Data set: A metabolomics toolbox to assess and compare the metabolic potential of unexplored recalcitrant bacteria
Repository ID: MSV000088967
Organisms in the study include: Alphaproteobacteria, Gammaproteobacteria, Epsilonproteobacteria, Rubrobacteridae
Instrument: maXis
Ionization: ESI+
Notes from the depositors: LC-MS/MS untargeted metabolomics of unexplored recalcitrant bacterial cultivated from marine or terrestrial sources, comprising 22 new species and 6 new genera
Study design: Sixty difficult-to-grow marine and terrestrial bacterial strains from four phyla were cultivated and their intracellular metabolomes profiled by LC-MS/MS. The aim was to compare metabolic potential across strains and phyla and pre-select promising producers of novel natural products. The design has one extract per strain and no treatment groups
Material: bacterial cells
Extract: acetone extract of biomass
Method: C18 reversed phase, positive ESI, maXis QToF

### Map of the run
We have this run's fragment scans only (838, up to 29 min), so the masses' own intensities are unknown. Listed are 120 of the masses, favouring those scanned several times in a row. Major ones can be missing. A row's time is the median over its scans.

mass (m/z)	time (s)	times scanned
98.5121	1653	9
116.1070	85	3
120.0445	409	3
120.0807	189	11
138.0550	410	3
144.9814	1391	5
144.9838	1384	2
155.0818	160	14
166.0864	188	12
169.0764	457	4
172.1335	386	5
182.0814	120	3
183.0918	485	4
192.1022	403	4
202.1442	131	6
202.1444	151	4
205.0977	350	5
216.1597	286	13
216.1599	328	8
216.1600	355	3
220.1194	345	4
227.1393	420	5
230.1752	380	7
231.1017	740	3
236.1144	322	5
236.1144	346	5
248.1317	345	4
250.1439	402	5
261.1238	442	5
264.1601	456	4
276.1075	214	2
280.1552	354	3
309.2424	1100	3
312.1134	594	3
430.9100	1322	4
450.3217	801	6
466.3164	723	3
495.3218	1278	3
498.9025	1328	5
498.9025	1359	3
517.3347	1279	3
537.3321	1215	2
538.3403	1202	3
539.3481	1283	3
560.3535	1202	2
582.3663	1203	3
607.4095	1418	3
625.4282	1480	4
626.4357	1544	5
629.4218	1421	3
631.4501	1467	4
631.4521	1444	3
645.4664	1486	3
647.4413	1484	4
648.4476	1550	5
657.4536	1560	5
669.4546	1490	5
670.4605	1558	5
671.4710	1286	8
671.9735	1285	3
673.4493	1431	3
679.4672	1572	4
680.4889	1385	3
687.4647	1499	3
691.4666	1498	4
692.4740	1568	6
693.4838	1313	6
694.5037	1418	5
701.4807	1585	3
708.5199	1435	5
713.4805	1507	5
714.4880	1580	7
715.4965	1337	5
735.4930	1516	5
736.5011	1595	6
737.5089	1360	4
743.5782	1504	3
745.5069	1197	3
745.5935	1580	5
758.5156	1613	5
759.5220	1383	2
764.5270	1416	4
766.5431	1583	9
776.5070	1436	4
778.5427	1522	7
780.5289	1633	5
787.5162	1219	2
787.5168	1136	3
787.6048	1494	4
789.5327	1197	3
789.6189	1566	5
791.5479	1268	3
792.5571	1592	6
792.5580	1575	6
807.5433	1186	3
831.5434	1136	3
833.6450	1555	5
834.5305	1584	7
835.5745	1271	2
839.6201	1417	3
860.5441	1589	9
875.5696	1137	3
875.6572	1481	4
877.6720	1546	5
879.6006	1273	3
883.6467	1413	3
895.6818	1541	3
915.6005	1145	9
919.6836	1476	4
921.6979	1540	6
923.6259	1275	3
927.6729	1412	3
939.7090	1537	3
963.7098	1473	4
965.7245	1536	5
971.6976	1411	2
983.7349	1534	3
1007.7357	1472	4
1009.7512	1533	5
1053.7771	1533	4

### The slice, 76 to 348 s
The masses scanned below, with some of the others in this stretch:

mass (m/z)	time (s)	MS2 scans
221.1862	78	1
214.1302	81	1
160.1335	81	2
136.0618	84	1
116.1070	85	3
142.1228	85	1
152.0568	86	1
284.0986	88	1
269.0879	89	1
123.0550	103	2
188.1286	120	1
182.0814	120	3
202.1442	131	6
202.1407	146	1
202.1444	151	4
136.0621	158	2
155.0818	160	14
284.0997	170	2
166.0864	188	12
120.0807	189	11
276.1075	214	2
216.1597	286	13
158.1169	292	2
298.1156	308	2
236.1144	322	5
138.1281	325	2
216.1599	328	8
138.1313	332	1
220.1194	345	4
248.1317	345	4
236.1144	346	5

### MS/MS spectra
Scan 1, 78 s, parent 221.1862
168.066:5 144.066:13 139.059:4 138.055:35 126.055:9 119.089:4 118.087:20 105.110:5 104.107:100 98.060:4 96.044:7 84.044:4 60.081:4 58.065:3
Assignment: Fragments with one fitting formula: 118.087 C5H12NO2+, 104.107 C5H14NO+. Possible markers: 104.107 (choline).

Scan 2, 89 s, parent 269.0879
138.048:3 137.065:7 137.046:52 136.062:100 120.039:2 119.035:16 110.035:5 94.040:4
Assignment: The ion is C10H13N4O5+.

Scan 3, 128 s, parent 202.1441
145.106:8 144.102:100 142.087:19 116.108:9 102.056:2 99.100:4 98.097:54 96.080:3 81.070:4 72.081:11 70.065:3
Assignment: [M+H]+ of C10H19NO3, probably CC(=O)CC(C)NC(C(=O)O)C(C)C. (p = 0.71). Likely class: Carboxylic acids and derivatives.
Possible structures for C10H19NO3 [M+H]+ (probability): CC(=O)CC(C)NC(C(=O)O)C(C)C (71%); none of these (29%)
Annotated peaks: 72.081 C4H10N+ valine immonium; 98.097 C6H12N+; 116.108 C6H14NO+ loss of C4H6O2; 142.087 C7H12NO2+ loss of C3H8O; 144.102 C7H14NO2+ (*C(C)NC(C(=O)O)C(C)C)

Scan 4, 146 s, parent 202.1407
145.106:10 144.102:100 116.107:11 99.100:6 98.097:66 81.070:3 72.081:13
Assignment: Fragments with one fitting formula: 144.102 C7H14NO2+.

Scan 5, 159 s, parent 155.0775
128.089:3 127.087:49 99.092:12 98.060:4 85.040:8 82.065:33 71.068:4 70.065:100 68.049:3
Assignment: Fragments with one fitting formula: 99.092 C5H11N2+, 82.065 C5H8N+, 70.065 C4H8N+. Possible markers: 70.065 (proline immonium).

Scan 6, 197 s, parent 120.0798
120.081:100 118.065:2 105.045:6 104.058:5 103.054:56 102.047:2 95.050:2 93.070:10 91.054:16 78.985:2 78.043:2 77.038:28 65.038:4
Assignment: Losses from the precursor: NH3 to 103.054. Fragments with one fitting formula: 103.054 C8H7+, 93.070 C7H9+, 91.054 C7H7+, 77.038 C6H5+, 65.038 C5H5+. Possible markers: 91.054 (benzyl or tropylium).

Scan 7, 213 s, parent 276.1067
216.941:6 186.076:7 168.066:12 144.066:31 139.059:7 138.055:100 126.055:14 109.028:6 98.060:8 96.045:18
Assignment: [M+H-H2O]+ of C11H19NO8, probably N-Acetylmuramic Acid, CC(=O)NC1C(O)OC(CO)C(O)C1OC(C)C(=O)O. (p = 0.77). Likely class: Organooxygen compounds.
Possible structures (probability): N-Acetylmuramic Acid, CC(=O)NC1C(O)OC(CO)C(O)C1OC(C)C(=O)O as [M+H-H2O]+ (77%); CC(O)=NC1C2OCC(O2)C(O)C1OC(C)C(=O)O as [M+H]+ (13%); none of these (10%)
Annotated peaks: 96.045 C5H6NO+; 98.060 C5H8NO+; 109.028 C6H5O2+; 126.055 C6H8NO2+; 138.055 C7H8NO2+; 144.066 C6H10NO3+; 168.066 C8H10NO3+; 186.076 C8H12NO4+ loss of C3H6O3

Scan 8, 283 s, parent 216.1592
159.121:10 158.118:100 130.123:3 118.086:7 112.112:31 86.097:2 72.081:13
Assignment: Likely formula C11H21NO3 ([M+H]+, ion C11H22NO3+). (p = 0.99). Likely class: Carboxylic acids and derivatives.
Possible structures for C11H21NO3 [M+H]+ (probability): CCC(C)C(NC(C)CC(C)=O)C(=O)O (38%); CC(=O)CC(C)NC(CC(C)C)C(=O)O (3%); none of these (59%)
Annotated peaks: 72.081 C4H10N+; 112.112 C7H14N+; 118.086 C5H12NO2+ loss of C6H10O; 158.118 C8H16NO2+ loss of C3H6O

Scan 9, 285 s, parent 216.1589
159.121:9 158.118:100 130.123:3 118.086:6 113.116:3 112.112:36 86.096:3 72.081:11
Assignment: Likely formula C11H21NO3 ([M+H]+, ion C11H22NO3+). (p = 0.99). Likely class: Carboxylic acids and derivatives.
Possible structures for C11H21NO3 [M+H]+ (probability): CCC(C)C(NC(C)CC(C)=O)C(=O)O (38%); CC(=O)CC(C)NC(CC(C)C)C(=O)O (3%); none of these (59%)
Annotated peaks: 72.081 C4H10N+; 112.112 C7H14N+; 118.086 C5H12NO2+ loss of C6H10O; 158.118 C8H16NO2+ loss of C3H6O

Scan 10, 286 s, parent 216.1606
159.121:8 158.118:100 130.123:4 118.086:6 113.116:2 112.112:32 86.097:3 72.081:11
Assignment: Likely formula C11H21NO3 ([M+H]+, ion C11H22NO3+). (p = 0.99).
Possible structures for C11H21NO3 [M+H]+ (probability): CCC(C)C(NC(C)CC(C)=O)C(=O)O (38%); CC(=O)CC(C)NC(CC(C)C)C(=O)O (3%); none of these (59%)
Annotated peaks: 72.081 C4H10N+; 112.112 C7H14N+; 118.086 C5H12NO2+ loss of C6H10O; 158.118 C8H16NO2+ loss of C3H6O

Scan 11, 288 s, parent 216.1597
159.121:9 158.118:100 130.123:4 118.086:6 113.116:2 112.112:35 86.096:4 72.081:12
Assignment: Likely formula C11H21NO3 ([M+H]+, ion C11H22NO3+). (p = 0.99).
Possible structures for C11H21NO3 [M+H]+ (probability): CCC(C)C(NC(C)CC(C)=O)C(=O)O (38%); CC(=O)CC(C)NC(CC(C)C)C(=O)O (3%); none of these (59%)
Annotated peaks: 72.081 C4H10N+; 86.096 C5H12N+; 112.112 C7H14N+; 118.086 C5H12NO2+ loss of C6H10O; 158.118 C8H16NO2+ loss of C3H6O

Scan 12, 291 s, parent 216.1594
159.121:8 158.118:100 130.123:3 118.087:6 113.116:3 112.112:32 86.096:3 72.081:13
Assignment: Likely formula C11H21NO3 ([M+H]+, ion C11H22NO3+). (p = 0.99). Likely class: Carboxylic acids and derivatives.
Possible structures for C11H21NO3 [M+H]+ (probability): CCC(C)C(NC(C)CC(C)=O)C(=O)O (38%); CC(=O)CC(C)NC(CC(C)C)C(=O)O (3%); none of these (59%)
Annotated peaks: 72.081 C4H10N+; 112.112 C7H14N+; 118.087 C5H12NO2+ loss of C6H10O; 158.118 C8H16NO2+ loss of C3H6O

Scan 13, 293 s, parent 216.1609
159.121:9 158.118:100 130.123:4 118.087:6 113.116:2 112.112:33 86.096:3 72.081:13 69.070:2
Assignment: Likely formula C11H21NO3 ([M+H]+, ion C11H22NO3+). (p = 0.99). Likely class: Carboxylic acids and derivatives.
Possible structures for C11H21NO3 [M+H]+ (probability): CCC(C)C(NC(C)CC(C)=O)C(=O)O (38%); CC(=O)CC(C)NC(CC(C)C)C(=O)O (3%); none of these (59%)
Annotated peaks: 72.081 C4H10N+; 112.112 C7H14N+; 118.087 C5H12NO2+ loss of C6H10O; 158.118 C8H16NO2+ loss of C3H6O

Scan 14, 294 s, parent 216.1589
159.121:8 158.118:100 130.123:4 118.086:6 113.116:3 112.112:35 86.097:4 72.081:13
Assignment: Likely formula C11H21NO3 ([M+H]+, ion C11H22NO3+). (p = 0.99).
Possible structures for C11H21NO3 [M+H]+ (probability): CCC(C)C(NC(C)CC(C)=O)C(=O)O (38%); CC(=O)CC(C)NC(CC(C)C)C(=O)O (3%); none of these (59%)
Annotated peaks: 72.081 C4H10N+; 112.112 C7H14N+; 118.086 C5H12NO2+ loss of C6H10O; 158.118 C8H16NO2+ loss of C3H6O

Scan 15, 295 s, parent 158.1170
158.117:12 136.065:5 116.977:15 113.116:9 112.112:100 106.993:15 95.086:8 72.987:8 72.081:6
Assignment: Likely formula C8H15NO2 ([M+H]+, ion C8H16NO2+). (p = 0.94).
Possible structures for C8H15NO2 [M+H]+ (probability): NC(C(=O)O)C1CCCCC1 (5%); 2-aminooct-7-enoic acid, C=CCCCCC(N)C(=O)O (5%); none of these (90%)
Annotated peaks: 72.081 C4H10N+ loss of C4H6O2; 95.086 C7H11+ loss of CH5NO2; 112.112 C7H14N+ loss of CH2O2; 158.117 C8H16NO2+ (precursor)

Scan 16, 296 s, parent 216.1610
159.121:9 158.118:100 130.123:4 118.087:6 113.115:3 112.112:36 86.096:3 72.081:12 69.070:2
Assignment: Likely formula C11H21NO3 ([M+H]+, ion C11H22NO3+). (p = 0.99). Likely class: Carboxylic acids and derivatives.
Possible structures for C11H21NO3 [M+H]+ (probability): CCC(C)C(NC(C)CC(C)=O)C(=O)O (38%); CC(=O)CC(C)NC(CC(C)C)C(=O)O (3%); none of these (59%)
Annotated peaks: 72.081 C4H10N+; 112.112 C7H14N+; 118.087 C5H12NO2+ loss of C6H10O; 158.118 C8H16NO2+ loss of C3H6O

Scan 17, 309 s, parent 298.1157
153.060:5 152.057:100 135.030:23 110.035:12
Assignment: The ion is C11H16N5O5+. (p = 0.99).
Annotated peaks: 110.035 C4H4N3O+; 135.030 C5H3N4O+; 152.057 C5H6N5O+

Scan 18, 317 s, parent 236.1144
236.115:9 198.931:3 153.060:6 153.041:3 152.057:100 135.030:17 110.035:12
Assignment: Likely formula C10H13N5O2 ([M+H]+, ion C10H14N5O2+). (p = 0.99). Likely class: Imidazopyrimidines.
Possible structures for C10H13N5O2 [M+H]+ (probability): 3-methyl-N-(6-oxo-1,7-dihydropurin-2-yl)butanamide, CC(C)CC(=O)Nc1nc2nc[nH]c2c(=O)[nH]1 (18%); N-(6-oxo-1,7-dihydropurin-2-yl)pentanamide, CCCCC(=O)Nc1nc2nc[nH]c2c(=O)[nH]1 (6%); 6-(tetrahydrofuran-2-ylmethoxy)-9H-purin-2-amine, Nc1nc(OCC2CCCO2)c2nc[nH]c2n1 (4%); none of these (72%)
Annotated peaks: 110.035 C4H4N3O+; 135.030 C5H3N4O+; 152.057 C5H6N5O+ loss of C5H8O; 236.115 C10H14N5O2+ (precursor)

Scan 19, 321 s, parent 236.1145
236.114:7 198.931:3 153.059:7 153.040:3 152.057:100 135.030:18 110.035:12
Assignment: Likely formula C10H13N5O2 ([M+H]+, ion C10H14N5O2+). (p = 0.99). Likely class: Imidazopyrimidines.
Possible structures for C10H13N5O2 [M+H]+ (probability): 3-methyl-N-(6-oxo-1,7-dihydropurin-2-yl)butanamide, CC(C)CC(=O)Nc1nc2nc[nH]c2c(=O)[nH]1 (18%); N-(6-oxo-1,7-dihydropurin-2-yl)pentanamide, CCCCC(=O)Nc1nc2nc[nH]c2c(=O)[nH]1 (6%); 6-(tetrahydrofuran-2-ylmethoxy)-9H-purin-2-amine, Nc1nc(OCC2CCCO2)c2nc[nH]c2n1 (4%); none of these (72%)
Annotated peaks: 110.035 C4H4N3O+; 135.030 C5H3N4O+; 152.057 C5H6N5O+ loss of C5H8O; 236.114 C10H14N5O2+ (precursor)

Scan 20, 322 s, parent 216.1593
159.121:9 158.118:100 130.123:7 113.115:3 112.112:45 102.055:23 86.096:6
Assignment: Likely formula C11H21NO3 ([M+H]+, ion C11H22NO3+). (p = 0.99). Likely class: Carboxylic acids and derivatives.
Possible structures for C11H21NO3 [M+H]+ (probability): CCC(C)C(NC(C)CC(C)=O)C(=O)O (38%); CC(=O)CC(C)NC(CC(C)C)C(=O)O (3%); none of these (59%)
Annotated peaks: 86.096 C5H12N+; 102.055 C4H8NO2+; 112.112 C7H14N+; 130.123 C7H16NO+ loss of C4H6O2; 158.118 C8H16NO2+ loss of C3H6O

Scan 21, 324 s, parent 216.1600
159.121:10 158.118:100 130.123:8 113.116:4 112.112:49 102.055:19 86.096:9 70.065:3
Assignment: Likely formula C11H21NO3 ([M+H]+, ion C11H22NO3+). (p = 0.99). Likely class: Carboxylic acids and derivatives.
Possible structures for C11H21NO3 [M+H]+ (probability): CCC(C)C(NC(C)CC(C)=O)C(=O)O (38%); CC(=O)CC(C)NC(CC(C)C)C(=O)O (3%); none of these (59%)
Annotated peaks: 86.096 C5H12N+; 102.055 C4H8NO2+; 112.112 C7H14N+; 130.123 C7H16NO+ loss of C4H6O2; 158.118 C8H16NO2+ loss of C3H6O

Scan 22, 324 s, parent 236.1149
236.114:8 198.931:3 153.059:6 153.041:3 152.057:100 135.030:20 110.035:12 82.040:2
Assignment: Likely formula C10H13N5O2 ([M+H]+, ion C10H14N5O2+). (p = 0.99). Likely class: Imidazopyrimidines.
Possible structures for C10H13N5O2 [M+H]+ (probability): 3-methyl-N-(6-oxo-1,7-dihydropurin-2-yl)butanamide, CC(C)CC(=O)Nc1nc2nc[nH]c2c(=O)[nH]1 (18%); N-(6-oxo-1,7-dihydropurin-2-yl)pentanamide, CCCCC(=O)Nc1nc2nc[nH]c2c(=O)[nH]1 (6%); 6-(tetrahydrofuran-2-ylmethoxy)-9H-purin-2-amine, Nc1nc(OCC2CCCO2)c2nc[nH]c2n1 (4%); none of these (72%)
Annotated peaks: 110.035 C4H4N3O+; 135.030 C5H3N4O+; 152.057 C5H6N5O+ loss of C5H8O; 236.114 C10H14N5O2+ (precursor)

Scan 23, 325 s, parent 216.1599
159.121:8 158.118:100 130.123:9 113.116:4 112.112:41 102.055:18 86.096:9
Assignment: Likely formula C11H21NO3 ([M+H]+, ion C11H22NO3+). (p = 0.99). Likely class: Carboxylic acids and derivatives.
Possible structures for C11H21NO3 [M+H]+ (probability): CCC(C)C(NC(C)CC(C)=O)C(=O)O (38%); CC(=O)CC(C)NC(CC(C)C)C(=O)O (3%); none of these (59%)
Annotated peaks: 86.096 C5H12N+; 102.055 C4H8NO2+; 112.112 C7H14N+; 130.123 C7H16NO+ loss of C4H6O2; 158.118 C8H16NO2+ loss of C3H6O

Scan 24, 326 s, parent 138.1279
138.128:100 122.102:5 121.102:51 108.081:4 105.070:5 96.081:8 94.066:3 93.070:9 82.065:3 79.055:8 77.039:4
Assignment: The ion is C9H16N+. (p = 1.00).
Annotated peaks: 79.055 C6H7+ loss of C3H9N; 82.065 C5H8N+ loss of C4H8; 93.070 C7H9+ loss of C2H7N; 94.066 C6H8N+ loss of C3H8; 96.081 C6H10N+ loss of C3H6; 108.081 C7H10N+ loss of C2H6; 121.102 C9H13+ loss of NH3; 138.128 C9H16N+ (precursor)

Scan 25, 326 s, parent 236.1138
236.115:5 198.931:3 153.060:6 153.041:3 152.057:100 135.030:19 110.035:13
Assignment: Likely formula C10H13N5O2 ([M+H]+, ion C10H14N5O2+). (p = 0.99). Likely class: Imidazopyrimidines.
Possible structures for C10H13N5O2 [M+H]+ (probability): 3-methyl-N-(6-oxo-1,7-dihydropurin-2-yl)butanamide, CC(C)CC(=O)Nc1nc2nc[nH]c2c(=O)[nH]1 (18%); N-(6-oxo-1,7-dihydropurin-2-yl)pentanamide, CCCCC(=O)Nc1nc2nc[nH]c2c(=O)[nH]1 (6%); 6-(tetrahydrofuran-2-ylmethoxy)-9H-purin-2-amine, Nc1nc(OCC2CCCO2)c2nc[nH]c2n1 (4%); none of these (72%)
Annotated peaks: 110.035 C4H4N3O+; 135.030 C5H3N4O+; 152.057 C5H6N5O+ loss of C5H8O; 236.115 C10H14N5O2+ (precursor)

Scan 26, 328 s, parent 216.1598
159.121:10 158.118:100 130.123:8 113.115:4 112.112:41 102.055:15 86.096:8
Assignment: Likely formula C11H21NO3 ([M+H]+, ion C11H22NO3+). (p = 0.99). Likely class: Carboxylic acids and derivatives.
Possible structures for C11H21NO3 [M+H]+ (probability): CCC(C)C(NC(C)CC(C)=O)C(=O)O (38%); CC(=O)CC(C)NC(CC(C)C)C(=O)O (3%); none of these (59%)
Annotated peaks: 86.096 C5H12N+; 102.055 C4H8NO2+; 112.112 C7H14N+; 130.123 C7H16NO+ loss of C4H6O2; 158.118 C8H16NO2+ loss of C3H6O

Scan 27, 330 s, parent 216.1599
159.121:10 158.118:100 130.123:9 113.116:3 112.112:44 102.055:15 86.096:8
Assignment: Likely formula C11H21NO3 ([M+H]+, ion C11H22NO3+). (p = 0.99). Likely class: Carboxylic acids and derivatives.
Possible structures for C11H21NO3 [M+H]+ (probability): CCC(C)C(NC(C)CC(C)=O)C(=O)O (38%); CC(=O)CC(C)NC(CC(C)C)C(=O)O (3%); none of these (59%)
Annotated peaks: 86.096 C5H12N+; 102.055 C4H8NO2+; 112.112 C7H14N+; 130.123 C7H16NO+ loss of C4H6O2; 158.118 C8H16NO2+ loss of C3H6O

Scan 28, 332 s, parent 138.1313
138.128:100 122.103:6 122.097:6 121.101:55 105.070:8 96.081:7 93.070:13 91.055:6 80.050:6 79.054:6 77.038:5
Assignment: Unassigned.

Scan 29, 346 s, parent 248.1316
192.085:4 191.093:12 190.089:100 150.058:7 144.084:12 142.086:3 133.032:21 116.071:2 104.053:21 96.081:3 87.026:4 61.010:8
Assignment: Likely formula C11H21NO3S ([M+H]+, ion C11H22NO3S+). (p = 0.81). Likely class: Carboxylic acids and derivatives.
Annotated peaks: 61.010 C2H5S+; 104.053 C4H10NS+; 133.032 C5H9O2S+; 144.084 C7H14NS+; 150.058 C5H12NO2S+ loss of C6H10O; 190.089 C8H16NO2S+ loss of C3H6O

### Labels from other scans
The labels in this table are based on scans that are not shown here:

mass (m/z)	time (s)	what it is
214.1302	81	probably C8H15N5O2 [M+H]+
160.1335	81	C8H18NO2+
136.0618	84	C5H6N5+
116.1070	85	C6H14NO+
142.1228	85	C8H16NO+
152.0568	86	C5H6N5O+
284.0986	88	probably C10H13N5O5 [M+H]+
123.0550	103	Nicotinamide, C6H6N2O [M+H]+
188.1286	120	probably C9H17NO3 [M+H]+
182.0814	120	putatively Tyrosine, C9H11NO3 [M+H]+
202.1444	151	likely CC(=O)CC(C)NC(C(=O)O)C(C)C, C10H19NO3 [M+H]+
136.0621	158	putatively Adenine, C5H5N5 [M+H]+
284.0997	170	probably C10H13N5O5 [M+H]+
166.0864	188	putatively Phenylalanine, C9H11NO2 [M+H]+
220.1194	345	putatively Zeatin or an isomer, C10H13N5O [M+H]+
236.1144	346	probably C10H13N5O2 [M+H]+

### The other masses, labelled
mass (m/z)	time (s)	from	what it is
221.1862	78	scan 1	not assigned
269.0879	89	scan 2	probably C10H13N4O5+
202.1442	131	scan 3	likely CC(=O)CC(C)NC(C(=O)O)C(C)C, C10H19NO3 [M+H]+
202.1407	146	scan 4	not assigned
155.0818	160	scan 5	not assigned
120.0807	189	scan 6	not assigned
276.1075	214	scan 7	likely N-Acetylmuramic Acid, C11H19NO8 [M+H-H2O]+
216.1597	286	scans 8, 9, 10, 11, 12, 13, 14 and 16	probably C11H21NO3 [M+H]+
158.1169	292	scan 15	probably C8H15NO2 [M+H]+
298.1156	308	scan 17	C11H16N5O5+
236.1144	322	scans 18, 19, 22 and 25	probably C10H13N5O2 [M+H]+
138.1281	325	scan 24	C9H16N+
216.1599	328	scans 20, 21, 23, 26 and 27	probably C11H21NO3 [M+H]+
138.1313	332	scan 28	not assigned
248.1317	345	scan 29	probably C11H21NO3S [M+H]+